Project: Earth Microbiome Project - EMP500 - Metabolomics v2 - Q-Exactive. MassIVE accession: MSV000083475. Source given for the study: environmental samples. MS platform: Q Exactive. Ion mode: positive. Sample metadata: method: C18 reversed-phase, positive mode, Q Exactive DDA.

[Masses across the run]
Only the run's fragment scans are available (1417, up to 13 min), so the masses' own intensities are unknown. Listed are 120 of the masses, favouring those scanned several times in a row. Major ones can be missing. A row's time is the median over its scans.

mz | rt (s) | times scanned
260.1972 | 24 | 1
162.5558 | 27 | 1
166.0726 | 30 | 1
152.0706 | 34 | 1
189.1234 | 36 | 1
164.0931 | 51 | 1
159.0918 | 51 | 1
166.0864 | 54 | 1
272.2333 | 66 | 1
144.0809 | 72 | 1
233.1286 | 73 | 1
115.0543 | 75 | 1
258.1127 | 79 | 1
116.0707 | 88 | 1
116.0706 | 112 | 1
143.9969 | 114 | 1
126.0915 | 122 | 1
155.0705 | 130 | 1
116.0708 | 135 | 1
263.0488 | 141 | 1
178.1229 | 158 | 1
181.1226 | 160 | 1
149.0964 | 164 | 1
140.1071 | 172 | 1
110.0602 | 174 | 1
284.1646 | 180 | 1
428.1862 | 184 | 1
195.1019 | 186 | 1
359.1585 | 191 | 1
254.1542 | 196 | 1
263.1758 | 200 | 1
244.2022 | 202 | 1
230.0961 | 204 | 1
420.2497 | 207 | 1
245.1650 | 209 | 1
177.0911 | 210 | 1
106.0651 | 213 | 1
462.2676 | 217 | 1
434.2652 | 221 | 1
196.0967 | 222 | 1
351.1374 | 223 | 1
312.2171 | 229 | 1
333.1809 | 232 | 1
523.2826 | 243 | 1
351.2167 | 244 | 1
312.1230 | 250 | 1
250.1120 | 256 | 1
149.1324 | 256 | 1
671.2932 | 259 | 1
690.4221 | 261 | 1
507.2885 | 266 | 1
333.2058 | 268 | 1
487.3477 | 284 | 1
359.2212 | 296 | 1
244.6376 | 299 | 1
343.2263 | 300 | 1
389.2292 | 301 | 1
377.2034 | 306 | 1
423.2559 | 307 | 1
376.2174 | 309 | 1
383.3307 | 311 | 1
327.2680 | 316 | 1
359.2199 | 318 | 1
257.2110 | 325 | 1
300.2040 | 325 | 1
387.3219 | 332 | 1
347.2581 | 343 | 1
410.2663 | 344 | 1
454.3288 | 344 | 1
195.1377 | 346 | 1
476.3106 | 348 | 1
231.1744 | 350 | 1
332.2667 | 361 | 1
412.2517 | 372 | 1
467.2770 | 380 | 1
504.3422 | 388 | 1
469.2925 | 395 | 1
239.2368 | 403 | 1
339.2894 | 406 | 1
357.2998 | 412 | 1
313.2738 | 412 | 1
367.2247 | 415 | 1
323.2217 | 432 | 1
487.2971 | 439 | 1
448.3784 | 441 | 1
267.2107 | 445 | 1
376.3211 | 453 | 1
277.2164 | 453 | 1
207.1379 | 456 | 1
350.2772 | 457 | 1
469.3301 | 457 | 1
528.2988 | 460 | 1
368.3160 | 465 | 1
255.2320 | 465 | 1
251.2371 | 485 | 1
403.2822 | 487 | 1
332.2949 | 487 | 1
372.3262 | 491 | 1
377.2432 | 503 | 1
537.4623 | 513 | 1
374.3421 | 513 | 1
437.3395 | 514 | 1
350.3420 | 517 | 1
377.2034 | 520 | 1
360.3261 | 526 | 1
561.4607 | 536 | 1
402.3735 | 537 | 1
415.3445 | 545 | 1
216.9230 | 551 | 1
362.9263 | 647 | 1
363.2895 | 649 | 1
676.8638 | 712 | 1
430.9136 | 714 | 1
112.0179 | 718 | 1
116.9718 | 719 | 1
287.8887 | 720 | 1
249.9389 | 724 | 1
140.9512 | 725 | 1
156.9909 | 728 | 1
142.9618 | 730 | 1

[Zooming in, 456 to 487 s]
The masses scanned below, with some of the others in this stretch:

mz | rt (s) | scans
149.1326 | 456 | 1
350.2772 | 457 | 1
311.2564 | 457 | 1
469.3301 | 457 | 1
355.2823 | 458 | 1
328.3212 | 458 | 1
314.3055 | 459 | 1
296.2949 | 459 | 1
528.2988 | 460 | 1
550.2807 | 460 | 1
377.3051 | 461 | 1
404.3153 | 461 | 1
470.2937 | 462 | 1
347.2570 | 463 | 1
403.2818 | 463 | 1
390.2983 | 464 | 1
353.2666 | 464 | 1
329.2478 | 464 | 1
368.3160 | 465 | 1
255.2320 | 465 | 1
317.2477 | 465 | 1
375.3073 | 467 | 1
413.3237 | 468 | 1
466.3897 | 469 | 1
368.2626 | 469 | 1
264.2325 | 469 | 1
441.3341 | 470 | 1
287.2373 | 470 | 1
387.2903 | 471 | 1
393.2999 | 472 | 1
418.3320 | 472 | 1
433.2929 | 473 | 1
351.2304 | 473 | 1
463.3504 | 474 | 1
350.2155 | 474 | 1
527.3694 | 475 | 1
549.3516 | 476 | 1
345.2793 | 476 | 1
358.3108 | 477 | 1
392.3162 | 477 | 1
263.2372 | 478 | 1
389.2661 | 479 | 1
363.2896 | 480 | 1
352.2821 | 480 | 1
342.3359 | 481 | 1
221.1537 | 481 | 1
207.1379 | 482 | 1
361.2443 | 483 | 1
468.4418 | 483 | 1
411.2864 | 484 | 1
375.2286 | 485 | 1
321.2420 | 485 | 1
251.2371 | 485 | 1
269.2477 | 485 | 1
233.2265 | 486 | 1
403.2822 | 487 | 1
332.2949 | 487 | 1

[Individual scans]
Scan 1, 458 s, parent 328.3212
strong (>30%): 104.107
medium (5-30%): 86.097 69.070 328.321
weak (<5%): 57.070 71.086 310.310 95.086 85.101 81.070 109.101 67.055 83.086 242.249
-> Level 3: related to the [M+H]+ ion of Pentadecanoyl Ethanolamide, CCCCCCCCCCCCCCC(=O)NCCO, with +C3H6 (+42.0470 Da). (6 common, 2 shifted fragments) Formula C20H41NO2, [M+H]+. Most simply C3H6 more (longer chain), position undetermined. The link is tentative.
Peak assignments: 57.070 = C4H9+; 67.055 = C5H7+; 69.070 = C5H9+; 71.086 = C5H11+; 81.070 = C6H9+; 83.086 = C6H11+; 85.101 = C6H13+; 95.086 = C7H11+; 104.107 = C5H14NO+; 109.101 = C8H13+; 310.310 = C20H40NO+; 328.321 = C20H42NO2+ (precursor)

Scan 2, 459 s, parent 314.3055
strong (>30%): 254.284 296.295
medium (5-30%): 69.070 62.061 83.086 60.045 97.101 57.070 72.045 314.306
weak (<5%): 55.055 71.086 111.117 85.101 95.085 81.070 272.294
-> C19H40NO2+; most likely C19H39NO2 as [M+H]+. No structure assigned. Estimated probability 0.92. Class: Carboxylic acids and derivatives.
Peak assignments: 55.055 = C4H7+; 57.070 = C4H9+; 60.045 = C2H6NO+; 62.061 = C2H8NO+; 69.070 = C5H9+; 71.086 = C5H11+; 72.045 = C3H6NO+; 83.086 = C6H11+; 97.101 = C7H13+; 254.284 = C17H36N+; 296.295 = C19H38NO+; 314.306 = C19H40NO2+ (precursor)
Chance of each structure for C19H39NO2 [M+H]+: CCCCCCCCCCCCCCC(O)C(C)NC(C)=O (in silico) (10%); other (90%)

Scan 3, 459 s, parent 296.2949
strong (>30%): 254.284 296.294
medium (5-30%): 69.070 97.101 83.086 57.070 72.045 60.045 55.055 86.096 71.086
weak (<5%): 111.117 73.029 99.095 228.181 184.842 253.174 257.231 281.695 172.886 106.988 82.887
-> Comes out with scan 2, and together they fit one molecule, C19H39NO2, as [M+H]+ there and [M+H-H2O]+ here. The ion is then C19H38NO+.
Peak assignments: 55.055 = C4H7+; 57.070 = C4H9+; 60.045 = C2H6NO+; 69.070 = C5H9+; 71.086 = C5H11+; 72.045 = C3H6NO+; 83.086 = C6H11+; 86.096 = C5H12N+; 97.101 = C7H13+; 111.117 = C8H15+; 254.284 = C17H36N+; 296.294 = C19H38NO+ (precursor)

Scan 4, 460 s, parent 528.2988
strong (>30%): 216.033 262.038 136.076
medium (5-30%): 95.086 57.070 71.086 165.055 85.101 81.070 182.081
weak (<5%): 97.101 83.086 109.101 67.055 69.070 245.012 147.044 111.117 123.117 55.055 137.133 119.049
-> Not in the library, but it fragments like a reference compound (CCCCCCCCCCCCCCCCCC(=O)NC(Cc1ccc(O)cc1)C(=O)O) offset by +79.9568 = +O3S. (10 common, 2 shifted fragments) That gives C27H45NO7S ([M+H]+). Treat the relationship as a lead only.
Peak assignments: 71.086 = C5H11+; 81.070 = C6H9+; 83.086 = C6H11+; 85.101 = C6H13+; 95.086 = C7H11+; 97.101 = C7H13+; 109.101 = C8H13+; 111.117 = C8H15+; 119.049 = C8H7O+; 136.076 = C8H10NO+; 147.044 = C9H7O2+; 165.055 = C9H9O3+; 182.081 = C9H12NO3+; 216.033 = C8H10NO4S+; 245.012 = C9H9O6S+; 262.038 = C9H12NO6S+

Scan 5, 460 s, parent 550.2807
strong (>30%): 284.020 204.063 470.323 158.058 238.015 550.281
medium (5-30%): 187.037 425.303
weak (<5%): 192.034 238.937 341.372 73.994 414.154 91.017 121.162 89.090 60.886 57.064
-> Comes out with scan 4, and the two masses fit one molecule, C27H45NO7S, as [M+H]+ there and [M+Na]+ here. That would make the ion C27H45NNaO7S+.
Peak assignments: 158.058 = C8H9NNaO+; 187.037 = C9H8NaO3+; 204.063 = C9H11NNaO3+; 238.015 = C8H9NNaO4S+; 425.303 = C26H42NaO3+; 470.323 = C27H45NNaO4+; 550.281 = C27H45NNaO7S+ (precursor)
Chance of each structure for C27H45NO7S [M+Na]+: CCCCCCCCCCCCCCCCCC(=O)NC(Cc1ccc(OS(=O)(=O)O)cc1)C(=O)O (in silico) (20%); other (80%)

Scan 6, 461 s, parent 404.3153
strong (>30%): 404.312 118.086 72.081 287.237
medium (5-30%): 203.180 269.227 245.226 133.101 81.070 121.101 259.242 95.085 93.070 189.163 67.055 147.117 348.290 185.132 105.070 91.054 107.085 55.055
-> C25H41NO3, [M+H]+: FA 20:4 amide of norvaline or an isomer (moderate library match). Class: N-acyl amide.
Peak assignments: 55.055 = C4H7+; 67.055 = C5H7+; 72.081 = C4H10N+; 81.070 = C6H9+; 91.054 = C7H7+; 93.070 = C7H9+; 95.085 = C7H11+; 105.070 = C8H9+; 107.085 = C8H11+; 118.086 = C5H12NO2+; 121.101 = C9H13+; 133.101 = C10H13+; 147.117 = C11H15+; 185.132 = C14H17+; 189.163 = C14H21+; 203.180 = C15H23+; 245.226 = C18H29+; 269.227 = C20H29+; 287.237 = C20H31O+; 404.312 = C25H42NO3+ (precursor)

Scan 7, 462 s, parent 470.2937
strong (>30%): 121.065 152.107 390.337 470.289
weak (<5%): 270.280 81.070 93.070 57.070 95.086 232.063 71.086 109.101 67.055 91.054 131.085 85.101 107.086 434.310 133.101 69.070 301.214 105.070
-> The ion is best explained as C25H44NO5S+.
Peak assignments: 121.065 = C8H9O+; 152.107 = C9H14NO+; 270.280 = C17H36NO+; 390.337 = C25H44NO2+; 470.289 = C25H44NO5S+ (precursor)

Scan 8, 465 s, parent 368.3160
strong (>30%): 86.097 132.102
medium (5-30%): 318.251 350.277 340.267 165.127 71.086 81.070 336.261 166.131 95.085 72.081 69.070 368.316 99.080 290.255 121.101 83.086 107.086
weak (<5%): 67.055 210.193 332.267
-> Level 3: C22H41NO3 | [M+H]+ | FA 16:1 amide of leucine or isomer.
Peak assignments: 67.055 = C5H7+; 69.070 = C5H9+; 71.086 = C5H11+; 81.070 = C6H9+; 83.086 = C6H11+; 86.097 = C5H12N+; 95.085 = C7H11+; 99.080 = C6H11O+; 107.086 = C8H11+; 121.101 = C9H13+; 132.102 = C6H14NO2+; 165.127 = C11H17O+; 368.316 = C22H42NO3+ (precursor)

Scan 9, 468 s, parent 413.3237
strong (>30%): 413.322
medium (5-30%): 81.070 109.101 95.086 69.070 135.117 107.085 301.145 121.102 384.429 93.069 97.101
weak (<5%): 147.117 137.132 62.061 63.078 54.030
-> Low-mass fragments fit 147.117 C11H15+, 137.132 C10H17+, 135.117 C10H15+, 109.101 C8H13+, 107.085 C8H11+, 97.101 C7H13+, 95.086 C7H11+, 93.069 C7H9+, 81.070 C6H9+, 69.070 C5H9+.

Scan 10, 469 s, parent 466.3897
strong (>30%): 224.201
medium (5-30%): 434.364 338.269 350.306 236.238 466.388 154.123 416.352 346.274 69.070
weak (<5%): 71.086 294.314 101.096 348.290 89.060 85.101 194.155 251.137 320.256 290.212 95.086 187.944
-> C28H52NO4+; most likely C28H51NO4 as [M+H]+. No structure assigned. This scan alone may not settle the call. Estimated probability 0.71.
Peak assignments: 69.070 = C5H9+; 154.123 = C9H16NO+; 224.201 = C14H26NO+; 236.238 = C16H30N+; 338.269 = C20H36NO3+; 350.306 = C22H40NO2+; 416.352 = C27H46NO2+; 434.364 = C27H48NO3+; 466.388 = C28H52NO4+ (precursor)

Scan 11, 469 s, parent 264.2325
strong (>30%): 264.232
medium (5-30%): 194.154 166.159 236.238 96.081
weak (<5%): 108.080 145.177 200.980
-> Ion formula C17H30NO+; adduct and structure open. Estimated probability 0.98.
Peak assignments: 96.081 = C6H10N+; 108.080 = C7H10N+; 166.159 = C11H20N+; 194.154 = C12H20NO+; 236.238 = C16H30N+; 264.232 = C17H30NO+ (precursor)

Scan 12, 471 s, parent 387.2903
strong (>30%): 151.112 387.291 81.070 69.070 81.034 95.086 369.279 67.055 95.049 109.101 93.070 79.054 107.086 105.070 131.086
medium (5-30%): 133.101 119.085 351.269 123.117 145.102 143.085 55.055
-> Tentative composition C25H39O3+. Estimated probability 0.53.
Peak assignments: 55.055 = C4H7+; 67.055 = C5H7+; 69.070 = C5H9+; 79.054 = C6H7+; 81.034 = C5H5O+; 81.070 = C6H9+; 93.070 = C7H9+; 95.049 = C6H7O+; 95.086 = C7H11+; 105.070 = C8H9+; 107.086 = C8H11+; 109.101 = C8H13+; 119.085 = C9H11+; 123.117 = C9H15+; 131.086 = C10H11+; 133.101 = C10H13+; 143.085 = C11H11+; 145.102 = C11H13+; 151.112 = C10H15O+; 351.269 = C25H35O+; 369.279 = C25H37O2+; 387.291 = C25H39O3+ (precursor)

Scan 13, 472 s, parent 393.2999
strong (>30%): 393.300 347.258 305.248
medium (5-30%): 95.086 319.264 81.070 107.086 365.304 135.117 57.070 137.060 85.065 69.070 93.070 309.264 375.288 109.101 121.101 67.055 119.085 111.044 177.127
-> Ion formula C24H41O4+; adduct and structure open. Estimated probability 0.99.
Peak assignments: 57.070 = C4H9+; 67.055 = C5H7+; 69.070 = C5H9+; 81.070 = C6H9+; 85.065 = C5H9O+; 93.070 = C7H9+; 95.086 = C7H11+; 107.086 = C8H11+; 109.101 = C8H13+; 111.044 = C6H7O2+; 119.085 = C9H11+; 121.101 = C9H13+; 135.117 = C10H15+; 137.060 = C8H9O2+; 177.127 = C12H17O+; 305.248 = C20H33O2+; 319.264 = C21H35O2+; 347.258 = C22H35O3+; 365.304 = C23H41O3+; 375.288 = C24H39O3+; 393.300 = C24H41O4+ (precursor)

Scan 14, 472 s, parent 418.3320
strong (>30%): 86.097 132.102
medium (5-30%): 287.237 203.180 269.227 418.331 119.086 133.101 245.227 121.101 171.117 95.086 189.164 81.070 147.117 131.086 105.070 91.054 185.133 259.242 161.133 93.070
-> C26H44NO3+; most likely C26H43NO3 as [M+H]+. No structure assigned. Estimated probability 0.96.
Peak assignments: 81.070 = C6H9+; 86.097 = C5H12N+; 91.054 = C7H7+; 93.070 = C7H9+; 95.086 = C7H11+; 105.070 = C8H9+; 119.086 = C9H11+; 121.101 = C9H13+; 131.086 = C10H11+; 132.102 = C6H14NO2+; 133.101 = C10H13+; 147.117 = C11H15+; 161.133 = C12H17+; 171.117 = C13H15+; 185.133 = C14H17+; 189.164 = C14H21+; 203.180 = C15H23+; 245.227 = C18H29+; 259.242 = C19H31+; 269.227 = C20H29+; 287.237 = C20H31O+; 418.331 = C26H44NO3+ (precursor)

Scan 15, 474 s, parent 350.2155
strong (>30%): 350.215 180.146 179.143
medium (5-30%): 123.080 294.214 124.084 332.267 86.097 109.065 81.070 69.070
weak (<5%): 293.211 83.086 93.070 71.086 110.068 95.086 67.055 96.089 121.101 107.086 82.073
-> Low-mass fragments fit 123.080 C8H11O+, 109.065 C7H9O+, 95.086 C7H11+, 93.070 C7H9+, 86.097 C5H12N+, 83.086 C6H11+, 81.070 C6H9+, 71.086 C5H11+, 69.070 C5H9+, 67.055 C5H7+. Often a marker: 86.097 (leucine or isoleucine immonium); isomers are possible.

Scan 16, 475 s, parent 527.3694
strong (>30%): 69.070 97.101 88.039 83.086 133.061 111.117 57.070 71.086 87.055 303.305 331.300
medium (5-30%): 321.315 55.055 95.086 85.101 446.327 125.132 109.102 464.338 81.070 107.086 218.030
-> Precursor ion composition C28H51N2O7+; no structure assigned.
Peak assignments: 55.055 = C4H7+; 57.070 = C4H9+; 69.070 = C5H9+; 71.086 = C5H11+; 81.070 = C6H9+; 83.086 = C6H11+; 85.101 = C6H13+; 87.055 = C3H7N2O+; 88.039 = C3H6NO2+; 95.086 = C7H11+; 97.101 = C7H13+; 107.086 = C8H11+; 109.102 = C8H13+; 111.117 = C8H15+; 125.132 = C9H17+; 133.061 = C4H9N2O3+; 218.030 = C7H8NO7+; 303.305 = C22H39+; 321.315 = C22H41O+; 331.300 = C23H39O+; 446.327 = C27H44NO4+; 464.338 = C27H46NO5+

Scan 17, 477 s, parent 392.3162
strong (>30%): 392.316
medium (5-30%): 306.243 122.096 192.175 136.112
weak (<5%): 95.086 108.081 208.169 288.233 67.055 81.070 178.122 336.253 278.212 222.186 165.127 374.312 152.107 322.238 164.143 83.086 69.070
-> Ion formula C24H42NO3+; adduct and structure open. Estimated probability 0.96.
Peak assignments: 67.055 = C5H7+; 81.070 = C6H9+; 95.086 = C7H11+; 108.081 = C7H10N+; 122.096 = C8H12N+; 136.112 = C9H14N+; 152.107 = C9H14NO+; 165.127 = C11H17O+; 178.122 = C11H16NO+; 192.175 = C13H22N+; 208.169 = C13H22NO+; 222.186 = C14H24NO+; 278.212 = C17H28NO2+; 288.233 = C19H30NO+; 306.243 = C19H32NO2+; 336.253 = C20H34NO3+; 392.316 = C24H42NO3+ (precursor)

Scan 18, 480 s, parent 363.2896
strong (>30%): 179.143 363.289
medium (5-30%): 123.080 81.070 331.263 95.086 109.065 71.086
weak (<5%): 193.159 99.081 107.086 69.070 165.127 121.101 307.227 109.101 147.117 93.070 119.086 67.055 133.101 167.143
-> [M+H]+ of C23H38O3; a weak lead is methyl 11-(3,4-dimethyl-5-pentylfuran-2-yl)undec-10-enoate, CCCCCc1oc(C=CCCCCCCCCC(=O)OC)c(C)c1C or something close to it. Estimated probability 0.57. Class: Fatty Acyls.
Peak assignments: 71.086 = C5H11+; 81.070 = C6H9+; 95.086 = C7H11+; 109.065 = C7H9O+; 123.080 = C8H11O+; 179.143 = C12H19O+; 331.263 = C22H35O2+; 363.289 = C23H39O3+ (precursor)

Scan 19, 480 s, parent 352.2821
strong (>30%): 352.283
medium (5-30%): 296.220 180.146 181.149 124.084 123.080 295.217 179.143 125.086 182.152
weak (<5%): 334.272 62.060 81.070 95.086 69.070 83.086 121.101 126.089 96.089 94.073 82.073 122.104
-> Neutral losses: H2O to 334.272, C4H8 to 296.220. Low-mass fragments fit 123.080 C8H11O+, 121.101 C9H13+, 95.086 C7H11+, 83.086 C6H11+, 81.070 C6H9+, 69.070 C5H9+, 62.060 C2H8NO+.

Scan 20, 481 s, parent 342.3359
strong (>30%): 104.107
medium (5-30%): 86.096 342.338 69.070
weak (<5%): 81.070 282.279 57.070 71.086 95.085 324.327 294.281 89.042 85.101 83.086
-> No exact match. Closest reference: Palmitoylethanolamide, CCCCCCCCCCCCCCCC(=O)NCCO ([M+H]+ 300.2897), shifted by +42.0470 (+C3H6). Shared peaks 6, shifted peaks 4. That gives C21H43NO2 ([M+H]+). Probably C3H6 more (longer chain); the site is not known. The scaffold is a hypothesis.
Peak assignments: 57.070 = C4H9+; 69.070 = C5H9+; 71.086 = C5H11+; 81.070 = C6H9+; 83.086 = C6H11+; 85.101 = C6H13+; 86.096 = C5H12N+; 95.085 = C7H11+; 104.107 = C5H14NO+; 282.279 = C18H36NO+; 324.327 = C21H42NO+; 342.338 = C21H44NO2+ (precursor)

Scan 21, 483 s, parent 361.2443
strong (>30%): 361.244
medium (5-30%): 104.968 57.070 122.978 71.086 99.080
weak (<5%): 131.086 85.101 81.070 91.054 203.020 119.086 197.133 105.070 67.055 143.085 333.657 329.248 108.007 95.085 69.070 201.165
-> Low-mass fragments fit 143.085 C11H11+, 131.086 C10H11+, 119.086 C9H11+, 105.070 C8H9+, 99.080 C6H11O+, 95.085 C7H11+, 91.054 C7H7+, 85.101 C6H13+, 81.070 C6H9+, 71.086 C5H11+, 69.070 C5H9+, 67.055 C5H7+, 57.070 C4H9+. Often a marker: 91.054 (benzyl or tropylium); isomers are possible.

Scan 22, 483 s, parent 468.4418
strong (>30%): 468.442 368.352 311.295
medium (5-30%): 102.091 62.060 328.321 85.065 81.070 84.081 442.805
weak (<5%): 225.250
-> [M+H]+ of C29H57NO3; probably CCCCCCCCCCCCCCCCCC(=O)OCCN1C(C)(C)CC(O)CC1(C)C or a near isomer. Estimated probability 0.72. Class: Fatty Acyls.
Peak assignments: 62.060 = C2H8NO+; 81.070 = C6H9+; 84.081 = C5H10N+; 85.065 = C5H9O+; 102.091 = C5H12NO+; 311.295 = C20H39O2+; 328.321 = C20H42NO2+; 368.352 = C23H46NO2+; 468.442 = C29H58NO3+ (precursor)

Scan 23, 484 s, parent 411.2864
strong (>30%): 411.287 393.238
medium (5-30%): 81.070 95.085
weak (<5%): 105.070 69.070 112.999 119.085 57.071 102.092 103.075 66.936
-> Ion formula C25H40NaO3+; adduct and structure open. Another ion of the same compound would help confirm this.

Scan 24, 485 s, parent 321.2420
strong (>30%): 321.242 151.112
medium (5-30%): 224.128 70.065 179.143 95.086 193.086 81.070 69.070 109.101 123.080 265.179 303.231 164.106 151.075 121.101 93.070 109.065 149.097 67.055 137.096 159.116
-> Neutral losses: H2O to 303.231, C4H8 to 265.179. Low-mass fragments fit 151.112 C10H15O+, 149.097 C10H13O+, 137.096 C9H13O+, 123.080 C8H11O+, 121.101 C9H13+, 109.101 C8H13+, 109.065 C7H9O+, 95.086 C7H11+, 93.070 C7H9+, 81.070 C6H9+, 70.065 C4H8N+, 69.070 C5H9+, 67.055 C5H7+. Often a marker: 70.065 (proline immonium); isomers are possible.

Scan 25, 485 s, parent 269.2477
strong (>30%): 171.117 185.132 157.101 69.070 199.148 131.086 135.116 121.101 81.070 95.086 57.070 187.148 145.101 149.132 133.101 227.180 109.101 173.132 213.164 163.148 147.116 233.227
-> Ion formula C17H33O2+; adduct and structure open. Estimated probability 1.00.
Peak assignments: 57.070 = C4H9+; 69.070 = C5H9+; 81.070 = C6H9+; 95.086 = C7H11+; 109.101 = C8H13+; 121.101 = C9H13+; 133.101 = C10H13+; 135.116 = C10H15+; 147.116 = C11H15+; 233.227 = C17H29+

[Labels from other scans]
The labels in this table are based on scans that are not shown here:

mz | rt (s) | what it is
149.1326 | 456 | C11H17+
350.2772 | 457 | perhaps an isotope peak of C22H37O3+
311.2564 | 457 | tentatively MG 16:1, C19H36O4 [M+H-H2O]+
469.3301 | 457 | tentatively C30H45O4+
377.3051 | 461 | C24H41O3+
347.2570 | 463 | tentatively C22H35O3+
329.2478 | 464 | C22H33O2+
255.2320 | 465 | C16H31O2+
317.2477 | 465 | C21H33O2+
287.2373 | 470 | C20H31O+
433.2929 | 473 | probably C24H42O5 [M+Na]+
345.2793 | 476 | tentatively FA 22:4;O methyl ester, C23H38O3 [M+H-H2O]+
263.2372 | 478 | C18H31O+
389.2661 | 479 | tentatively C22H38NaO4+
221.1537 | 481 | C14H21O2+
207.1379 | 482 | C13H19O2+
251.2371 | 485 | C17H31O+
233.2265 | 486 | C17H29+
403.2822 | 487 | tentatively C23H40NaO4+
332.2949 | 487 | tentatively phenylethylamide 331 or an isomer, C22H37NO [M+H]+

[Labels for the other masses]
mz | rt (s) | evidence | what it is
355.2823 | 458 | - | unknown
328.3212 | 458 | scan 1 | probably C20H41NO2 [M+H]+
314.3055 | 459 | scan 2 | probably C19H39NO2 [M+H]+
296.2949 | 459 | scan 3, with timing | probably [M+H-H2O]+ of the molecule that gives 314.3055 (C19H39NO2)
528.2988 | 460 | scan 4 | probably C27H45NO7S [M+H]+
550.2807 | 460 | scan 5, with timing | probably [M+Na]+ of the molecule that gives 528.2988 (C27H45NO7S)
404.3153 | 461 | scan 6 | tentatively FA 20:4 amide of norvaline or an isomer, C25H41NO3 [M+H]+
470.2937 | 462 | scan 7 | C25H44NO5S+
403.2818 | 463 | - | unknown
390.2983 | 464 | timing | probably [M+Na]+ of the molecule that gives 368.3160 (tentatively FA 16:1 amide of leucine or an isomer)
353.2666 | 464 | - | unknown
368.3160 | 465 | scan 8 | tentatively FA 16:1 amide of leucine or an isomer, C22H41NO3 [M+H]+
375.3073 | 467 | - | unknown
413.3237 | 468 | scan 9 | unknown
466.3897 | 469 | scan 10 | probably C28H51NO4 [M+H]+
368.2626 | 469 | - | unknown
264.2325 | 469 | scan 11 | C17H30NO+
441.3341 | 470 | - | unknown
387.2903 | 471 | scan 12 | tentatively C25H39O3+
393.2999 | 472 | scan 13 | C24H41O4+
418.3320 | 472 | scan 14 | probably C26H43NO3 [M+H]+
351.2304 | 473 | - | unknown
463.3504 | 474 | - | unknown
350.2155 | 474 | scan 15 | unknown
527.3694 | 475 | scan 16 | C28H51N2O7+
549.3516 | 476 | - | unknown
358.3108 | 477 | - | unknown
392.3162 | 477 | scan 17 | C24H42NO3+
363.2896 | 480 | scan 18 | tentatively methyl 11-(3,4-dimethyl-5-pentylfuran-2-yl)undec-10-enoate or an isomer, C23H38O3 [M+H]+
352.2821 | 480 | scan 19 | unknown
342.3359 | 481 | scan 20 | probably C21H43NO2 [M+H]+
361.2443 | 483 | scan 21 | unknown
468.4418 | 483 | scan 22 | likely CCCCCCCCCCCCCCCCCC(=O)OCCN1C(C)(C)CC(O)CC1(C)C or an isomer, C29H57NO3 [M+H]+, usually a lab contaminant
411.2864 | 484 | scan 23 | probably C25H40NaO3+
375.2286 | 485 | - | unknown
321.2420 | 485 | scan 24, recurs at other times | unknown (perhaps background, or a peak's tail)
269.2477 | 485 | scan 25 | C17H33O2+

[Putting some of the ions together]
- At 459 s, 2 masses probably come from one molecule, C19H39NO2: 314.3055 [M+H]+ and 296.2949 [M+H-H2O]+.
- At 460 s, 2 masses probably come from one molecule, C27H45NO7S: 528.2988 [M+H]+ and 550.2807 [M+Na]+.
- At 465 s, 2 masses probably come from one molecule, tentatively FA 16:1 amide of leucine or an isomer (C22H41NO3): 368.3160 [M+H]+ and 390.2983 [M+Na]+.